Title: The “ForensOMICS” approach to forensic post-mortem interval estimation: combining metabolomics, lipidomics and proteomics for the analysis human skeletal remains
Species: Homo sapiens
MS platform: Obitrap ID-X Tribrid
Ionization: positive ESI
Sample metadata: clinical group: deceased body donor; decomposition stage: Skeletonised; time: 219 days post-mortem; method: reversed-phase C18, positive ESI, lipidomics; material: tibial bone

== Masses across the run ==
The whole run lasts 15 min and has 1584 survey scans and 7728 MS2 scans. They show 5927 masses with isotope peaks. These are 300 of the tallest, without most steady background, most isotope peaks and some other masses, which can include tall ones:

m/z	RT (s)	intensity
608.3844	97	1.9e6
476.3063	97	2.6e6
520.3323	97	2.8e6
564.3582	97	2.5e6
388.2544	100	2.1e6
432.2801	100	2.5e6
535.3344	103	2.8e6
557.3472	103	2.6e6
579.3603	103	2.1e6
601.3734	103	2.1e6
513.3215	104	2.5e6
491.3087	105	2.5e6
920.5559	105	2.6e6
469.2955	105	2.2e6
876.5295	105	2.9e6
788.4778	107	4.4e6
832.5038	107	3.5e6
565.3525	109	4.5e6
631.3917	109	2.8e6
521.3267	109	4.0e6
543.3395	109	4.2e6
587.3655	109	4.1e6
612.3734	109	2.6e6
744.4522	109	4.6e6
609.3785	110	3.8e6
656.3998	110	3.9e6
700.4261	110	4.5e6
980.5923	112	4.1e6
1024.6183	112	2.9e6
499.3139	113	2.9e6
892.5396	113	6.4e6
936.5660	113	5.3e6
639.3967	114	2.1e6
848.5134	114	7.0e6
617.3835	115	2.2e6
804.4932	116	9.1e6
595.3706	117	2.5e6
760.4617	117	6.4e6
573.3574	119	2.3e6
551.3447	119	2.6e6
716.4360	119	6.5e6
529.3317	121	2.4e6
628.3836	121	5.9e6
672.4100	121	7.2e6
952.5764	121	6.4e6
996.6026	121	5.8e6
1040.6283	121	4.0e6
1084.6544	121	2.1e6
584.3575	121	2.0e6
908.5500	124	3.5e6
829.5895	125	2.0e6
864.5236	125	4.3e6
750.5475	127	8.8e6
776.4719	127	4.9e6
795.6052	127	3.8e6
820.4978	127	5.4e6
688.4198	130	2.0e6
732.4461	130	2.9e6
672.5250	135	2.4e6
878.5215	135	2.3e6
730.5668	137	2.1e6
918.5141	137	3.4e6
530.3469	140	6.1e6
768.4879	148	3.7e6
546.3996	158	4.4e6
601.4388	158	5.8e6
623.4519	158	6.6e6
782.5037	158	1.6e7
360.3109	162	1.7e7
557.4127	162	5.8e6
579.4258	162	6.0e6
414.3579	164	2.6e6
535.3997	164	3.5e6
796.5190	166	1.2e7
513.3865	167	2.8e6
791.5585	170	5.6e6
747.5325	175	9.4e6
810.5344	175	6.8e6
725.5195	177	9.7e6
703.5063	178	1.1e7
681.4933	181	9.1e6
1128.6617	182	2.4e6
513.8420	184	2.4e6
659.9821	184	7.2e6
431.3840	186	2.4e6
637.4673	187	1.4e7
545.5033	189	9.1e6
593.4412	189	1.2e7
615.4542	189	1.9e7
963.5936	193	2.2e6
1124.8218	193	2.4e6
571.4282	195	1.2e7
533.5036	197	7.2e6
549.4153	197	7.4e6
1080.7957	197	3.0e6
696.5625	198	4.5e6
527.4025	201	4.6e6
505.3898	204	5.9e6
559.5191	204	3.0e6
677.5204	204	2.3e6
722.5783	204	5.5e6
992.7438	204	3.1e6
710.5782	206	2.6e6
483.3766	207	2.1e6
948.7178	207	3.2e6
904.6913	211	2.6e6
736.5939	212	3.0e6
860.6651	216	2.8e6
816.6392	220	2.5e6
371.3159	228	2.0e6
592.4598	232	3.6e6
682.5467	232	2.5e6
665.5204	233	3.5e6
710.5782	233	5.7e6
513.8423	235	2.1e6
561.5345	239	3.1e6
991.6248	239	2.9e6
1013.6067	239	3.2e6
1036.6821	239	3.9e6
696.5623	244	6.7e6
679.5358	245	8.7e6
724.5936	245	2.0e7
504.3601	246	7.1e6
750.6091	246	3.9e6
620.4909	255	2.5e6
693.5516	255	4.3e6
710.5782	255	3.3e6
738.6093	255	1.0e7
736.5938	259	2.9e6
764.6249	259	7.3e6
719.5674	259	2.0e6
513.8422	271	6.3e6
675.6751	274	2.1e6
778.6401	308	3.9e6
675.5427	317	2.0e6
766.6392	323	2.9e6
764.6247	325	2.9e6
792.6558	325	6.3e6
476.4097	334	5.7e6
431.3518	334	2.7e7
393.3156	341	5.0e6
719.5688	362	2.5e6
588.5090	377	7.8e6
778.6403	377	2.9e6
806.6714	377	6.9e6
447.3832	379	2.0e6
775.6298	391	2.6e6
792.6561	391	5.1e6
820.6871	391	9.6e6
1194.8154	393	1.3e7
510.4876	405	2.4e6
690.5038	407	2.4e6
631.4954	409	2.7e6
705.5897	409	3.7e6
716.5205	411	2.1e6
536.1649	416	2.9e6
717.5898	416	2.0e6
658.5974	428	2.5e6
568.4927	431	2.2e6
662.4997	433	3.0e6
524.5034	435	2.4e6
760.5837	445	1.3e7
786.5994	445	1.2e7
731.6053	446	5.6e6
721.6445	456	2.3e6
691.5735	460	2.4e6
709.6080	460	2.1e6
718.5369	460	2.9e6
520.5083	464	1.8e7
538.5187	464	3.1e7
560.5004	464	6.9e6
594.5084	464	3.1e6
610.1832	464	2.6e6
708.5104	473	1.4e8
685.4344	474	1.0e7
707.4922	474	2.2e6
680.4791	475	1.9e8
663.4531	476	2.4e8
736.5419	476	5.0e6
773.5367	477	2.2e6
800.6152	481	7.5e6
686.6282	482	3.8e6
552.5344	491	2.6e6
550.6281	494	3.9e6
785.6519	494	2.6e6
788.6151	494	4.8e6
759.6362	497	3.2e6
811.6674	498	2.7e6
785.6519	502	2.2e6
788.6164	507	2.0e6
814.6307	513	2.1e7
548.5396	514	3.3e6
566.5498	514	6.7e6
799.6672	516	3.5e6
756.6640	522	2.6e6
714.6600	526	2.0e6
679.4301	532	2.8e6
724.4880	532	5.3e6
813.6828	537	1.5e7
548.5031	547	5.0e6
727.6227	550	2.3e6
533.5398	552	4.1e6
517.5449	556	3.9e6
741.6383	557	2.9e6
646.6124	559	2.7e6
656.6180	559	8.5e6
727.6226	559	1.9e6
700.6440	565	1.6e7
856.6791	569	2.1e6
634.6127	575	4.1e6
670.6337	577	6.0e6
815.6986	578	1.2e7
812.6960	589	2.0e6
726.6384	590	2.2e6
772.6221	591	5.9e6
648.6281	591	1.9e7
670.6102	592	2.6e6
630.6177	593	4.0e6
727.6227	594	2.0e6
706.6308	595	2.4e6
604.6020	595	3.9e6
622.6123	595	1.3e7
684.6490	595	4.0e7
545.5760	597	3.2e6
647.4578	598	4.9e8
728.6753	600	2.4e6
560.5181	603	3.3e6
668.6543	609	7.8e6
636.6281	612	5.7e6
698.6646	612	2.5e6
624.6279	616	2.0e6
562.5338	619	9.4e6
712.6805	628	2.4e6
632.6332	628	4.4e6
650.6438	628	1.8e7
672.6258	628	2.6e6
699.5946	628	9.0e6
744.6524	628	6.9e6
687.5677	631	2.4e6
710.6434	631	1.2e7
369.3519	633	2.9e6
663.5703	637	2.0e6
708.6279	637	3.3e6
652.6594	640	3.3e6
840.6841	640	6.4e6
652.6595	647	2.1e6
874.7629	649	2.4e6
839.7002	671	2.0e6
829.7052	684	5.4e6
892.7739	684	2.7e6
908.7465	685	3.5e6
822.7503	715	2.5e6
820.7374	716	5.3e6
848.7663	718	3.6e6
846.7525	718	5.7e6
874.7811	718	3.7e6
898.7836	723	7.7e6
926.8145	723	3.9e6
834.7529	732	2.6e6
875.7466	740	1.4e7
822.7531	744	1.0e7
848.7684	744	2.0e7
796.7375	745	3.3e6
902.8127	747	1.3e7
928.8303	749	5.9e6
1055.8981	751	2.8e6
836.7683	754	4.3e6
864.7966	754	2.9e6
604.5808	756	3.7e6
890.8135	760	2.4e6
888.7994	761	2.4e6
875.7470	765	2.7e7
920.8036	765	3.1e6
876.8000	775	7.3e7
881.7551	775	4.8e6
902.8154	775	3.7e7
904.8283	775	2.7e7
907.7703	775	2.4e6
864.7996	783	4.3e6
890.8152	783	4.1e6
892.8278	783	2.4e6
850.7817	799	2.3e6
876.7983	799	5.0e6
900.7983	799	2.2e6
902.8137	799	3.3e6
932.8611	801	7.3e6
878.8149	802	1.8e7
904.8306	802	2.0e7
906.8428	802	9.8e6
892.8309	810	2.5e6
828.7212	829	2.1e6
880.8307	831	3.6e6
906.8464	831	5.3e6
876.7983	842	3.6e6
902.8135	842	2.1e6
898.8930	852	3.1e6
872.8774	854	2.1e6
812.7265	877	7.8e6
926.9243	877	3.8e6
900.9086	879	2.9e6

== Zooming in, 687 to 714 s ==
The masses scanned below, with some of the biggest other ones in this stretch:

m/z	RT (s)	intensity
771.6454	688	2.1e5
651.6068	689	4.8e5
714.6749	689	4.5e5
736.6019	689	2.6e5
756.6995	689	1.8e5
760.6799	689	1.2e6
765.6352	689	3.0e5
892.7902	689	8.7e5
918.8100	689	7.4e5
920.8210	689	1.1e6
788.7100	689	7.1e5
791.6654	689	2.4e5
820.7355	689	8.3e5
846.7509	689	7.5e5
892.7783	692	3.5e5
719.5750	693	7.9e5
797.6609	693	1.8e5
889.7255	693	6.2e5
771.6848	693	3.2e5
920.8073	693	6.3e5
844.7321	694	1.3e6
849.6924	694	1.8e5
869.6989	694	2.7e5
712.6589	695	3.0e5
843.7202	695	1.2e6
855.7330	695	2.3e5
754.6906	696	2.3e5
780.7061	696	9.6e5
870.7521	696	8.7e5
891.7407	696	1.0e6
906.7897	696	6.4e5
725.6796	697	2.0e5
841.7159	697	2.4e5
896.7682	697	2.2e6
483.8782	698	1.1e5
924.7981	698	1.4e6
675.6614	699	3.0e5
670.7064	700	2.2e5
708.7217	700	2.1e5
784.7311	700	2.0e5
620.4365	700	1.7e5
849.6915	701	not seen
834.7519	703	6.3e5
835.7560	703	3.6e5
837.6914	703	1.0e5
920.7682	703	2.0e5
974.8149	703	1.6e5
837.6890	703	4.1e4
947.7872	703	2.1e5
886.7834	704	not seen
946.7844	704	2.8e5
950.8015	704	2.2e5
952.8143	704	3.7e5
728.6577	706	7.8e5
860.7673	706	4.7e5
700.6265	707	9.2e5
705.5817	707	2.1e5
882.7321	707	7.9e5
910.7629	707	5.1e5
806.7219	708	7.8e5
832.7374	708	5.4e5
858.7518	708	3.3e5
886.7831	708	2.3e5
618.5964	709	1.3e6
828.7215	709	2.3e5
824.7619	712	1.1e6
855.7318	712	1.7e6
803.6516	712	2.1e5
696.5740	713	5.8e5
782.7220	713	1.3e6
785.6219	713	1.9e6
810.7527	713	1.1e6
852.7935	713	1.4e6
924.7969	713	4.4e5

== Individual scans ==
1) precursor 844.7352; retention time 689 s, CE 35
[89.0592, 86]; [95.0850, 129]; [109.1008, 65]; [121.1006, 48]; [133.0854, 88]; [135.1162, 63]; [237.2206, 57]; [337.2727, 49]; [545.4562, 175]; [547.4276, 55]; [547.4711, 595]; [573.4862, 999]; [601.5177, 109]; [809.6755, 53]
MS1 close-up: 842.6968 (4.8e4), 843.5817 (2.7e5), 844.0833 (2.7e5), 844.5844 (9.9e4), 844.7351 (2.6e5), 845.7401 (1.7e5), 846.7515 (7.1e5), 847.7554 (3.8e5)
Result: Level 3: TG 50:4 | C53H94O6 | [M+NH4]+.
Assigned peaks:
  95.0850 = C7H11+
  109.1008 = C8H13+
  121.1006 = C9H13+
  135.1162 = C10H15+
  237.2206 = C16H29O+
  337.2727 = C21H37O3+
  545.4562 = C35H61O4+
  547.4711 = C35H63O4+
  573.4862 = C37H65O4+
  601.5177 = C39H69O4+

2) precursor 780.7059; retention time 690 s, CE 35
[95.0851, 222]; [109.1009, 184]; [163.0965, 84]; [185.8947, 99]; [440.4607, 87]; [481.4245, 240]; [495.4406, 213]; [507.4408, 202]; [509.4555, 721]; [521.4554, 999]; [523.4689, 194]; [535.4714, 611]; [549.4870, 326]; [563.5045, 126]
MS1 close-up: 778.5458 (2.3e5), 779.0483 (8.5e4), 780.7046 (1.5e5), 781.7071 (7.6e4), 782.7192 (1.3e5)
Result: [M+NH4]+ of TG 45:1, C48H90O6 (rule-based lipid annotation).
Assigned peaks:
  95.0851 = C7H11+
  109.1009 = C8H13+
  163.0965 = C7H15O4+
  481.4245 = C30H57O4+
  495.4406 = C31H59O4+
  507.4408 = C32H59O4+
  509.4555 = C32H61O4+
  521.4554 = C33H61O4+
  523.4689 = C33H63O4+
  535.4714 = C34H63O4+
  549.4870 = C35H65O4+

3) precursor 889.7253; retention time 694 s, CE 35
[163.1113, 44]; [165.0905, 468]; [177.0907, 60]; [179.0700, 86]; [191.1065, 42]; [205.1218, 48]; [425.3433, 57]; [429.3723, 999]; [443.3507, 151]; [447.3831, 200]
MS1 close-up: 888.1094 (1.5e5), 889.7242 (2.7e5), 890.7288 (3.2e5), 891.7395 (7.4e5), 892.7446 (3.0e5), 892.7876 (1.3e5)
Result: Best ion formula, uncertain: C58H97O6+. Estimated probability 0.66.
Assigned peaks:
  163.1113 = C11H15O+
  165.0905 = C10H13O2+
  177.0907 = C11H13O2+
  179.0700 = C10H11O3+
  191.1065 = C12H15O2+
  205.1218 = C13H17O2+
  429.3723 = C29H49O2+
  443.3507 = C29H47O3+
  447.3831 = C29H51O3+

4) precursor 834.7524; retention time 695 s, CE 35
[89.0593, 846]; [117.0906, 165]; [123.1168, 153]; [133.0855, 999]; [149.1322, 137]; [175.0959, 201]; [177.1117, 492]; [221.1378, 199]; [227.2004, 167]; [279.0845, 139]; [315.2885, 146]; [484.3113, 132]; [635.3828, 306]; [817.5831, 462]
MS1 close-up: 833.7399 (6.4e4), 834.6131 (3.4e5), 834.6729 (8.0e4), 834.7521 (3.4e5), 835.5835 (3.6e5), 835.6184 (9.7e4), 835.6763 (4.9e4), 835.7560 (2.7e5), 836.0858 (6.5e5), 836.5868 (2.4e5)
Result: Best ion formula, uncertain: C52H100NO6+. The spectrum may be mixed.
Assigned peaks:
  117.0906 = C6H13O2+
  123.1168 = C9H15+
  149.1322 = C11H17+
  175.0959 = C8H15O4+
  227.2004 = C14H27O2+
  315.2885 = C19H39O3+

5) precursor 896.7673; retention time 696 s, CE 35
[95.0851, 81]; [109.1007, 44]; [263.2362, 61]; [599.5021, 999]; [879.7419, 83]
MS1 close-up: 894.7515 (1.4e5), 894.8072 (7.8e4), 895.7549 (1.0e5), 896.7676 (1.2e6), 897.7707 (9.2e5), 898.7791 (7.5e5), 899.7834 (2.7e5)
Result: [M+NH4]+ of TG 54:6, C57H98O6 (rule-based lipid annotation). Sum composition; the individual chains are not resolved.
Assigned peaks:
  95.0851 = C7H11+
  109.1007 = C8H13+
  263.2362 = C18H31O+
  599.5021 = C39H67O4+
  879.7419 = C57H99O6+ (loss of NH3)

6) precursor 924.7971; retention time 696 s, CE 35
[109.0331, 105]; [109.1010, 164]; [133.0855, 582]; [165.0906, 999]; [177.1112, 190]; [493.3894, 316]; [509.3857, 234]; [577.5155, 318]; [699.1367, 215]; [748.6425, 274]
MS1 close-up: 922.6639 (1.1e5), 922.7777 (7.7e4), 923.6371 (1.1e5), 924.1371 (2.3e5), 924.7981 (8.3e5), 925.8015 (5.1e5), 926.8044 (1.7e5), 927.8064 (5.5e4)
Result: Best ion formula, uncertain: C59H106NO6+. This scan alone may not settle the call. Estimated probability 0.70.
Assigned peaks:
  109.1010 = C8H13+
  165.0906 = C10H13O2+
  493.3894 = C33H51NO2+•
  509.3857 = C33H51NO3+•
  577.5155 = C37H69O4+
  748.6425 = C46H86NO6+

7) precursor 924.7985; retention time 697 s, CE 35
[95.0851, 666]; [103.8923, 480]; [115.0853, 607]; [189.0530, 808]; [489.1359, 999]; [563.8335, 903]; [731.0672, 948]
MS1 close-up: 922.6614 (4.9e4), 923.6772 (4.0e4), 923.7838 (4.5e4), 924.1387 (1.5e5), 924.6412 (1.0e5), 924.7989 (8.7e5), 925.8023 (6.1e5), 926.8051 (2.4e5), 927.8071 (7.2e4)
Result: Best ion formula, uncertain: C59H106NO6+.

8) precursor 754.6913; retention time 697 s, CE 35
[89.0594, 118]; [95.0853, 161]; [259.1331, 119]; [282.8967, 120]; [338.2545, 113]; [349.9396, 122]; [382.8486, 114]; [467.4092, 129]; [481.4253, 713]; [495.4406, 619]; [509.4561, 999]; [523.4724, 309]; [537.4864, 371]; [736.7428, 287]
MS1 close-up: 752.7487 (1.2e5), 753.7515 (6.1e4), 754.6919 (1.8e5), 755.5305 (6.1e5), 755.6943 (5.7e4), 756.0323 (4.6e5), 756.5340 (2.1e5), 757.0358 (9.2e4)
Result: [M+NH4]+ of TG 43:0, C46H88O6 (rule-based lipid annotation).
Assigned peaks:
  95.0853 = C7H11+
  467.4092 = C29H55O4+
  481.4253 = C30H57O4+
  495.4406 = C31H59O4+
  509.4561 = C32H61O4+
  523.4724 = C33H63O4+
  537.4864 = C34H65O4+

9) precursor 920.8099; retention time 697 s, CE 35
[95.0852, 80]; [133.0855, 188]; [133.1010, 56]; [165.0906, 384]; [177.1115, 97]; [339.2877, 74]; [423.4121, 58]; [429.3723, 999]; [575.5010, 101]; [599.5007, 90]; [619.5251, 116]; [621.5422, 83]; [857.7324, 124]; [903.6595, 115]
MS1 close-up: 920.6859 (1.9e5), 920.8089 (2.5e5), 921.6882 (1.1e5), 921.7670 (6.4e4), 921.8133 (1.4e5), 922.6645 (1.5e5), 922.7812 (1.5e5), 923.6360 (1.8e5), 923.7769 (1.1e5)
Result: Fragments with one fitting formula: 95.0852 C7H11+.

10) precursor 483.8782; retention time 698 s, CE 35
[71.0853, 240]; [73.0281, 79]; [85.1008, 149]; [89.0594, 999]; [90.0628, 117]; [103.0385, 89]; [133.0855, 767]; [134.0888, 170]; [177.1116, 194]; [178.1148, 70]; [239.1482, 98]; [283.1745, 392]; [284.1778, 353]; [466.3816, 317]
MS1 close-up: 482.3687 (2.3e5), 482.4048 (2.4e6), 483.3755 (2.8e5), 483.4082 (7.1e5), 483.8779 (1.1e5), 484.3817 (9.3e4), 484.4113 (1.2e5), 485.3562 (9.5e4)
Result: Fragments with one fitting formula: 103.0385 C4H7O3+, 89.0594 C4H9O2+, 85.1008 C6H13+, 73.0281 C3H5O2+, 71.0853 C5H11+. The spectrum may be mixed.

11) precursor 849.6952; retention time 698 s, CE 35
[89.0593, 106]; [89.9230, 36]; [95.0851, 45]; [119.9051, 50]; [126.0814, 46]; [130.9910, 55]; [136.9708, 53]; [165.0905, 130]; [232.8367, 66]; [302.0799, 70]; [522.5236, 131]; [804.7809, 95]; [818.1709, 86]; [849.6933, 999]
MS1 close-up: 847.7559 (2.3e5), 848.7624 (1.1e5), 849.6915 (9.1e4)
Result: Best ion formula, uncertain: C55H93O6+. This scan alone may not settle the call.

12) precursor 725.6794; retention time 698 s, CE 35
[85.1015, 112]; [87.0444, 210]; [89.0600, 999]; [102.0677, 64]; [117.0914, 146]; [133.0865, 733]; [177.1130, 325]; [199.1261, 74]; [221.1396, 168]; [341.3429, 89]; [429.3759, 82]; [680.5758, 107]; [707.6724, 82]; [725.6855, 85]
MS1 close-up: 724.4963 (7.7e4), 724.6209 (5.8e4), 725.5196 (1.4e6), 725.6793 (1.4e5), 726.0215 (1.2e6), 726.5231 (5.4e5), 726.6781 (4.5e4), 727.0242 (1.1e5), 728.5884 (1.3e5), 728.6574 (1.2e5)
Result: Fragments with one fitting formula: 89.0600 C4H9O2+, 87.0444 C4H7O2+, 85.1015 C6H13+. The spectrum may be mixed.

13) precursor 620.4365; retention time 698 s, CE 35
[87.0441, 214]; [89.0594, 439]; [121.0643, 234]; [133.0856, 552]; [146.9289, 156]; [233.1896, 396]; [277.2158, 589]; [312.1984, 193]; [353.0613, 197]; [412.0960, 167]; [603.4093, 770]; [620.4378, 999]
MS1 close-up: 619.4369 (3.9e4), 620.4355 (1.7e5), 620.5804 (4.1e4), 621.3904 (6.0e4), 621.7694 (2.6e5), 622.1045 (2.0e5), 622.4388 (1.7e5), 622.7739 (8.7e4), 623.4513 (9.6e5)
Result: C32H62NO10+; most likely C32H58O10 as [M+NH4]+. No structure assigned. Estimated probability 0.93.
Assigned peaks:
  87.0441 = C4H7O2+
  89.0594 = C4H9O2+
  121.0643 = C8H9O+
  233.1896 = C16H25O+
  277.2158 = C18H29O2+
  603.4093 = C32H59O10+ (loss of NH3)
  620.4378 = C32H62NO10+ precursor
Possible structures for C32H58O10 [M+NH4]+ (probability):
  Igepal CA, CC(C)(C)CC(C)(C)c1ccc(OCCOCCOCCOCCOCCOCCOCCOCCOCCO)cc1 (29%)
  CCCCCCCCc1ccc(OCCOCCOCCOCCOCCOCCOCCOCCOCCO)cc1 (17%)
  CCCCCCCCc1ccccc1OCCOCCOCCOCCOCCOCCOCCOCCOCCO (3%)
  none of these (51%)

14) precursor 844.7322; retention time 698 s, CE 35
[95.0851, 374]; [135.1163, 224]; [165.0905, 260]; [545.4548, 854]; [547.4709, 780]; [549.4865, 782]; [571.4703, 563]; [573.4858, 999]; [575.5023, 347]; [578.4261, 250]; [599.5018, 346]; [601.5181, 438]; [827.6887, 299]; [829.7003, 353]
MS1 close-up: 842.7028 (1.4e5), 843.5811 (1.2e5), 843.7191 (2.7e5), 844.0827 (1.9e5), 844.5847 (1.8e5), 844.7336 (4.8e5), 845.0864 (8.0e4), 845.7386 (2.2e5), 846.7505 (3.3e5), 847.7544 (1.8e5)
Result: Fragments with one fitting formula: 135.1163 C10H15+, 95.0851 C7H11+.

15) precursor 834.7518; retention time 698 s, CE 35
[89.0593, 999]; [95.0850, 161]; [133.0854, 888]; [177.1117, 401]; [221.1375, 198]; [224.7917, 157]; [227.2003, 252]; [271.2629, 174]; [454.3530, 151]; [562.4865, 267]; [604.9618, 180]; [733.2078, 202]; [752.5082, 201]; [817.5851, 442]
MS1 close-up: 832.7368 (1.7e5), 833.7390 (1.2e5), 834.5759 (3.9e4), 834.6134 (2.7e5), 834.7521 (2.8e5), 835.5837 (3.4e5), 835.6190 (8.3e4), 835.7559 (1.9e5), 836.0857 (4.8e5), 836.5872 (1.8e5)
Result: Best ion formula, uncertain: C52H100NO6+. Estimated probability 0.52. The spectrum may be mixed.
Assigned peaks:
  95.0850 = C7H11+
  227.2003 = C14H27O2+
  271.2629 = C17H35O2+
  454.3530 = C26H48NO5+

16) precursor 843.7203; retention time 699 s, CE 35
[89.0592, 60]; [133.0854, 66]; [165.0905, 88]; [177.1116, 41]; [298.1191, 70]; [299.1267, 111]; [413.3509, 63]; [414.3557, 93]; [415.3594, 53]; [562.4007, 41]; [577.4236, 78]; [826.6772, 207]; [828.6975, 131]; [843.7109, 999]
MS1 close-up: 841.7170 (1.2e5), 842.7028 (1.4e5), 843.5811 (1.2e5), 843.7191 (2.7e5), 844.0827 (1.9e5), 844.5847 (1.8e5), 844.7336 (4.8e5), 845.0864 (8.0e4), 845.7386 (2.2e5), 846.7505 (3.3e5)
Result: Fragments with one fitting formula: 89.0592 C4H9O2+. The spectrum may be mixed.

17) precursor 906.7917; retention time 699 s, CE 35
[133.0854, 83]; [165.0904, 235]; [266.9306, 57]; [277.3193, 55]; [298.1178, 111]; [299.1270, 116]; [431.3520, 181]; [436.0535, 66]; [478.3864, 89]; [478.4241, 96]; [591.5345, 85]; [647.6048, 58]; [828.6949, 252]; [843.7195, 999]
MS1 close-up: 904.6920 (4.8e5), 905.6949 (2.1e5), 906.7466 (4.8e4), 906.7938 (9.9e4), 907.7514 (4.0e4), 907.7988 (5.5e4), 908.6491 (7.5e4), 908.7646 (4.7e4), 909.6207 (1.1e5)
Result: Not annotated.

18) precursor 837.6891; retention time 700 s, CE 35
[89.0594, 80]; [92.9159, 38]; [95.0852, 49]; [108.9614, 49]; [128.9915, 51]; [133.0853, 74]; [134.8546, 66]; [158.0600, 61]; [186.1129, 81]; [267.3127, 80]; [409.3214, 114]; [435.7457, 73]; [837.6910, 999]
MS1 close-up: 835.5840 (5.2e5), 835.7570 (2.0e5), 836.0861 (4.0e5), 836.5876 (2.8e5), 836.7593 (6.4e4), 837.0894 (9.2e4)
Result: Best ion formula, uncertain: C52H94NaO6+. This scan alone may not settle the call.

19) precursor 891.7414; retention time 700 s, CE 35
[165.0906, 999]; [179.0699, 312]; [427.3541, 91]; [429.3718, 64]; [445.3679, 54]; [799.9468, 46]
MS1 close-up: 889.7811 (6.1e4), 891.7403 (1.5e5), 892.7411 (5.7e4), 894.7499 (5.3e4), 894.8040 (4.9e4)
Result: Best ion formula, uncertain: C56H100NaO6+. Another ion of the same compound would help confirm this. Estimated probability 0.84.
Assigned peaks:
  165.0906 = C10H13O2+
  179.0699 = C10H11O3+
  429.3718 = C29H49O2+
  445.3679 = C29H49O3+

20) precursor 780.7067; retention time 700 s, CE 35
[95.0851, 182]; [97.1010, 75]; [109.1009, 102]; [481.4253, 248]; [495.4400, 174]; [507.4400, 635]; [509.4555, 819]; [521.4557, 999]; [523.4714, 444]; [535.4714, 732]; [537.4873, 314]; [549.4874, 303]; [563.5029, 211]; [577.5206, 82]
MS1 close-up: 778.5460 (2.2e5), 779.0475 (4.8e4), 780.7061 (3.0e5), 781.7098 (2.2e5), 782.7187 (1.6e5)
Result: Level 3: TG 45:1 | C48H90O6 | [M+NH4]+.
Assigned peaks:
  95.0851 = C7H11+
  97.1010 = C7H13+
  109.1009 = C8H13+
  481.4253 = C30H57O4+
  495.4400 = C31H59O4+
  507.4400 = C32H59O4+
  509.4555 = C32H61O4+
  521.4557 = C33H61O4+
  523.4714 = C33H63O4+
  535.4714 = C34H63O4+
  537.4873 = C34H65O4+
  549.4874 = C35H65O4+
  563.5029 = C36H67O4+

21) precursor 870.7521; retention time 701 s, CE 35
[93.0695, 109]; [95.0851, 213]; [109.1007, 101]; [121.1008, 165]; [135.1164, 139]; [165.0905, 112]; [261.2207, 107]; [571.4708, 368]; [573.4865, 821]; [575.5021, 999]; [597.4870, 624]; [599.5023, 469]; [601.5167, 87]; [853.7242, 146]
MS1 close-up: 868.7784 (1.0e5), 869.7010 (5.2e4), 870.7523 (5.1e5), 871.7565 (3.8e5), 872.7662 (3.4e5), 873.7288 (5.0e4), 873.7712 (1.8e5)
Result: triacylglycerol; TG 52:5; C55H96O6; [M+NH4]+. Sum composition; the individual chains are not resolved.
Assigned peaks:
  93.0695 = C7H9+
  95.0851 = C7H11+
  109.1007 = C8H13+
  121.1008 = C9H13+
  135.1164 = C10H15+
  165.0905 = C10H13O2+
  261.2207 = C18H29O+
  571.4708 = C37H63O4+
  573.4865 = C37H65O4+
  575.5021 = C37H67O4+
  597.4870 = C39H65O4+
  599.5023 = C39H67O4+
  601.5167 = C39H69O4+
  853.7242 = C55H97O6+ (loss of NH3)

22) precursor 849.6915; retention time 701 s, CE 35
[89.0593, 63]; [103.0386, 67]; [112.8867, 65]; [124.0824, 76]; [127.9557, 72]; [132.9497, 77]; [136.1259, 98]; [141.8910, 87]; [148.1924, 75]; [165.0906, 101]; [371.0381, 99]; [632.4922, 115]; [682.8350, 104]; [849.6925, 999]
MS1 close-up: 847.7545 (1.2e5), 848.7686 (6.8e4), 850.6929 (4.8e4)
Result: Best ion formula, uncertain: C53H94NaO6+. This scan alone may not settle the call.

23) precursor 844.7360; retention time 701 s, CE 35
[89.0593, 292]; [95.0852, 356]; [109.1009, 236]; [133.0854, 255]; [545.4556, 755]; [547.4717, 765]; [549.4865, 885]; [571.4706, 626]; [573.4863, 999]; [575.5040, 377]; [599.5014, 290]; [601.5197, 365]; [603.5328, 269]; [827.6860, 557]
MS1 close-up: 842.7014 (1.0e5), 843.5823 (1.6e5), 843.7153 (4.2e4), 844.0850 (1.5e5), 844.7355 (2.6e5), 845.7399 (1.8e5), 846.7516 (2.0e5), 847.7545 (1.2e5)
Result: triacylglycerol; TG 50:4; C53H94O6; [M+NH4]+.
Assigned peaks:
  95.0852 = C7H11+
  109.1009 = C8H13+
  545.4556 = C35H61O4+
  547.4717 = C35H63O4+
  549.4865 = C35H65O4+
  571.4706 = C37H63O4+
  573.4863 = C37H65O4+
  575.5040 = C37H67O4+
  599.5014 = C39H67O4+
  601.5197 = C39H69O4+
  603.5328 = C39H71O4+

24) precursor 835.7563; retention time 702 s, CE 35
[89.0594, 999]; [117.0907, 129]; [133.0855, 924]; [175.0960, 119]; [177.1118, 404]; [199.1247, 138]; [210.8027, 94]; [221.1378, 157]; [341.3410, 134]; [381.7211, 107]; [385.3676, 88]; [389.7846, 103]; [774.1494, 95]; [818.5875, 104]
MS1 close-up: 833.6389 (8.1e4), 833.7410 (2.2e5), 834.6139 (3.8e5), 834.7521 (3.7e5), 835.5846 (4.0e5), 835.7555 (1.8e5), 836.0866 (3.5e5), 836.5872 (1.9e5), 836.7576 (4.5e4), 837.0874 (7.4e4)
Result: Best ion formula, uncertain: C52H100NO6+. The spectrum may be mixed.

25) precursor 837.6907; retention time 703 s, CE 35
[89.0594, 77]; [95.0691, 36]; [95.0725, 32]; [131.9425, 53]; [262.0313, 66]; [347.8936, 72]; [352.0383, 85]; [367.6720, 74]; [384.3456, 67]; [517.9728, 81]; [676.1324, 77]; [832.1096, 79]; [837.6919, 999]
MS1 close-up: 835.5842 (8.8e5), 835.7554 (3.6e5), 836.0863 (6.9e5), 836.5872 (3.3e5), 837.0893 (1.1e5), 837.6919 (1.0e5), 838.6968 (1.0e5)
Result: Composition C52H94NaO6+; not identified further. This scan alone may not settle the call. The spectrum may be mixed.

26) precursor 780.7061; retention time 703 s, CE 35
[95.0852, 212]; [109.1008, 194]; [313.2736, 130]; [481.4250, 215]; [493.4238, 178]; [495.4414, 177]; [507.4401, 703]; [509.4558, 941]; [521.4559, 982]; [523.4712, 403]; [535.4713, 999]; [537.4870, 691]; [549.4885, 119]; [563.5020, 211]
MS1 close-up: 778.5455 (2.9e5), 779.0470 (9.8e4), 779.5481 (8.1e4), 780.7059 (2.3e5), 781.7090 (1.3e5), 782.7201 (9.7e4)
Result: Level 3: TG 45:1 | C48H90O6 | [M+NH4]+.
Assigned peaks:
  95.0852 = C7H11+
  109.1008 = C8H13+
  313.2736 = C19H37O3+
  481.4250 = C30H57O4+
  493.4238 = C31H57O4+
  507.4401 = C32H59O4+
  509.4558 = C32H61O4+
  521.4559 = C33H61O4+
  523.4712 = C33H63O4+
  535.4713 = C34H63O4+
  537.4870 = C34H65O4+
  563.5020 = C36H67O4+

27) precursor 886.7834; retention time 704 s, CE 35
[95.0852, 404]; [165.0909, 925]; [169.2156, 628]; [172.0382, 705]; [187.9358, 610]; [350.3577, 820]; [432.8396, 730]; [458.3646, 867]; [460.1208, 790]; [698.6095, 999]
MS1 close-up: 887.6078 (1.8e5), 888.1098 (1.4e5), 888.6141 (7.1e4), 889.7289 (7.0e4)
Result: Composition C56H104NO6+; not identified further.

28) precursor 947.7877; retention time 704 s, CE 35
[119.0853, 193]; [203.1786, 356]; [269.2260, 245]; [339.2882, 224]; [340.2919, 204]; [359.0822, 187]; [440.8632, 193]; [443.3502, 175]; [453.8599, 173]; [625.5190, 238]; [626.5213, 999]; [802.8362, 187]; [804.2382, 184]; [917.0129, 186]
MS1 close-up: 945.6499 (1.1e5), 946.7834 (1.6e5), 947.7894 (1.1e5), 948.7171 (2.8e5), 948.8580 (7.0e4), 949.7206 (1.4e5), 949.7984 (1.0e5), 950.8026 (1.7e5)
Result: Composition C61H104NO6+; not identified further. The selected precursor is its M+1 isotope peak.

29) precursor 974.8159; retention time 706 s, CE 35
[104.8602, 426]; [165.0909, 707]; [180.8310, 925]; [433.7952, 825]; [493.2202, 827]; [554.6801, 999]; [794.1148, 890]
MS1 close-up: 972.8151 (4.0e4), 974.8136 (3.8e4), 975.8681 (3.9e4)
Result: Best ion formula, uncertain: C63H108NO6+.

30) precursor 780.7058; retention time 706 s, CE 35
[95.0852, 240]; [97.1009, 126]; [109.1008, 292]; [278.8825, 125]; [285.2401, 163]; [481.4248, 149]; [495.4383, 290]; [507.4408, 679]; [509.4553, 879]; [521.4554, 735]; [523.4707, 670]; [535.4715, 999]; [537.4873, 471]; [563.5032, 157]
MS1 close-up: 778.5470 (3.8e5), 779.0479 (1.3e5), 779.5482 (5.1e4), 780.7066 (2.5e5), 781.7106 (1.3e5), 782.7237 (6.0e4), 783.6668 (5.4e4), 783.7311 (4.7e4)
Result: Lipid: TG 45:1 (C48H90O6, [M+NH4]+).
Assigned peaks:
  95.0852 = C7H11+
  97.1009 = C7H13+
  109.1008 = C8H13+
  481.4248 = C30H57O4+
  495.4383 = C31H59O4+
  507.4408 = C32H59O4+
  509.4553 = C32H61O4+
  521.4554 = C33H61O4+
  523.4707 = C33H63O4+
  535.4715 = C34H63O4+
  537.4873 = C34H65O4+
  563.5032 = C36H67O4+

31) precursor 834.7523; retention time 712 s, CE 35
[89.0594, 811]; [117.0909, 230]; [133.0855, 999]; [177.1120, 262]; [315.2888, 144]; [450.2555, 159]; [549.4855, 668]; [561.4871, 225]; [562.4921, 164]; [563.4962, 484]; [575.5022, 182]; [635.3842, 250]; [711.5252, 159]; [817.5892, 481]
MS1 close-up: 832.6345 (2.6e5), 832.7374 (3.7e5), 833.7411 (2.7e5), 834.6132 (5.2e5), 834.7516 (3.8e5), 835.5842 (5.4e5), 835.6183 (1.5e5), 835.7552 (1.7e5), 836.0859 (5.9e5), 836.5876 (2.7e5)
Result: C52H100NO6+; most likely C52H96O6 as [M+NH4]+. No structure assigned. Estimated probability 0.92.
Assigned peaks:
  117.0909 = C6H13O2+
  315.2888 = C19H39O3+
  549.4855 = C35H65O4+
  561.4871 = C36H65O4+
  562.4921 = C36H66O4+•
  575.5022 = C37H67O4+

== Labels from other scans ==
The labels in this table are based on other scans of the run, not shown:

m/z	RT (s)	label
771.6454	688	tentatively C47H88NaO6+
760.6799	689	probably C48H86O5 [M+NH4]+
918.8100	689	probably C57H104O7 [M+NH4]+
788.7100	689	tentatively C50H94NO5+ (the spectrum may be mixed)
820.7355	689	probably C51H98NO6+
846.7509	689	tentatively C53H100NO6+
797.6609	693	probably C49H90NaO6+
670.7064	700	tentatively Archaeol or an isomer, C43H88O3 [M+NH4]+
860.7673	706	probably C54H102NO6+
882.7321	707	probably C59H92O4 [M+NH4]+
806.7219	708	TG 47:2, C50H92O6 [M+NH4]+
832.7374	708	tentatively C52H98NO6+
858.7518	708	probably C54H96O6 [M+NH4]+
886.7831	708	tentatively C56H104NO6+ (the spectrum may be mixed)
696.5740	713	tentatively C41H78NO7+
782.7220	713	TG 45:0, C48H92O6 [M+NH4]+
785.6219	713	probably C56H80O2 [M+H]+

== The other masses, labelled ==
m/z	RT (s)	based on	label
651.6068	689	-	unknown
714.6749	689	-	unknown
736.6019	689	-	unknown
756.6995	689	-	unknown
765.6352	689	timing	probably [M+Na]+ of the molecule that gives 760.6799 (C48H86O5)
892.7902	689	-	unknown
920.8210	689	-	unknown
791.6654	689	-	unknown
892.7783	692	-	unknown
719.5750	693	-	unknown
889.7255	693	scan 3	tentatively C58H97O6+
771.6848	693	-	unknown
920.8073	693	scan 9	unknown
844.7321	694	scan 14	unknown
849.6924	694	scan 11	tentatively C55H93O6+
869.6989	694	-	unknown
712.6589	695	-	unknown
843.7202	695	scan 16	unknown
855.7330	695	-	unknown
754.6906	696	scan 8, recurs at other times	TG 43:0, C46H88O6 [M+NH4]+ (perhaps background, or a peak's tail)
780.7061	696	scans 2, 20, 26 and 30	TG 45:1, C48H90O6 [M+NH4]+
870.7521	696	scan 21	TG 52:5, C55H96O6 [M+NH4]+
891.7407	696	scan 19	tentatively C56H100NaO6+
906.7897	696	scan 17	unknown
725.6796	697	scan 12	unknown
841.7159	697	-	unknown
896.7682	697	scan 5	TG 54:6, C57H98O6 [M+NH4]+
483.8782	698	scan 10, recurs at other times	unknown (perhaps background, or a peak's tail)
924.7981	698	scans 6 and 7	tentatively C59H106NO6+
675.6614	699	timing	probably [M+Na]+ of the molecule that gives 670.7064 (tentatively Archaeol or an isomer)
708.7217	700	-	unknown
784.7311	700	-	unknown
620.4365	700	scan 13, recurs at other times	probably C32H58O10 [M+NH4]+ (perhaps background, or a peak's tail)
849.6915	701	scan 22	tentatively C53H94NaO6+ (not in the survey scan, so doubtful)
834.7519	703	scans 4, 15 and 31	probably C52H96O6 [M+NH4]+
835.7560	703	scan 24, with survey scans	probably an isotope peak of 834.7519
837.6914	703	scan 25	probably C52H94NaO6+ (the spectrum may be mixed)
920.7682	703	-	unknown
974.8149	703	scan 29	tentatively C63H108NO6+
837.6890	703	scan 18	tentatively C52H94NaO6+
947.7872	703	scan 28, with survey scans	probably an isotope peak of 946.7844
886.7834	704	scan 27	probably C56H104NO6+ (not in the survey scan, so doubtful)
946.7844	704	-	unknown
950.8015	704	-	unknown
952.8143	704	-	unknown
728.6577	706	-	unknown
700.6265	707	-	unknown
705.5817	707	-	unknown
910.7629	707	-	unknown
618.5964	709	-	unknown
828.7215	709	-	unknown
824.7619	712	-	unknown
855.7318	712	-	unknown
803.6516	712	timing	probably [M+K]+ of the molecule that gives 782.7220 (TG 45:0)
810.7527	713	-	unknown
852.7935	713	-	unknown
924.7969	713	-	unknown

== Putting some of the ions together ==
- At 689 s, 2 masses probably come from one molecule, C48H86O5: 760.6799 [M+NH4]+ and 765.6352 [M+Na]+.
- At 700 s, 2 masses probably come from one molecule, tentatively Archaeol or an isomer (C43H88O3): 670.7064 [M+NH4]+ and 675.6614 [M+Na]+.
- At 713 s, 2 masses probably come from one molecule, TG 45:0 (C48H92O6): 782.7220 [M+NH4]+ and 803.6516 [M+K]+.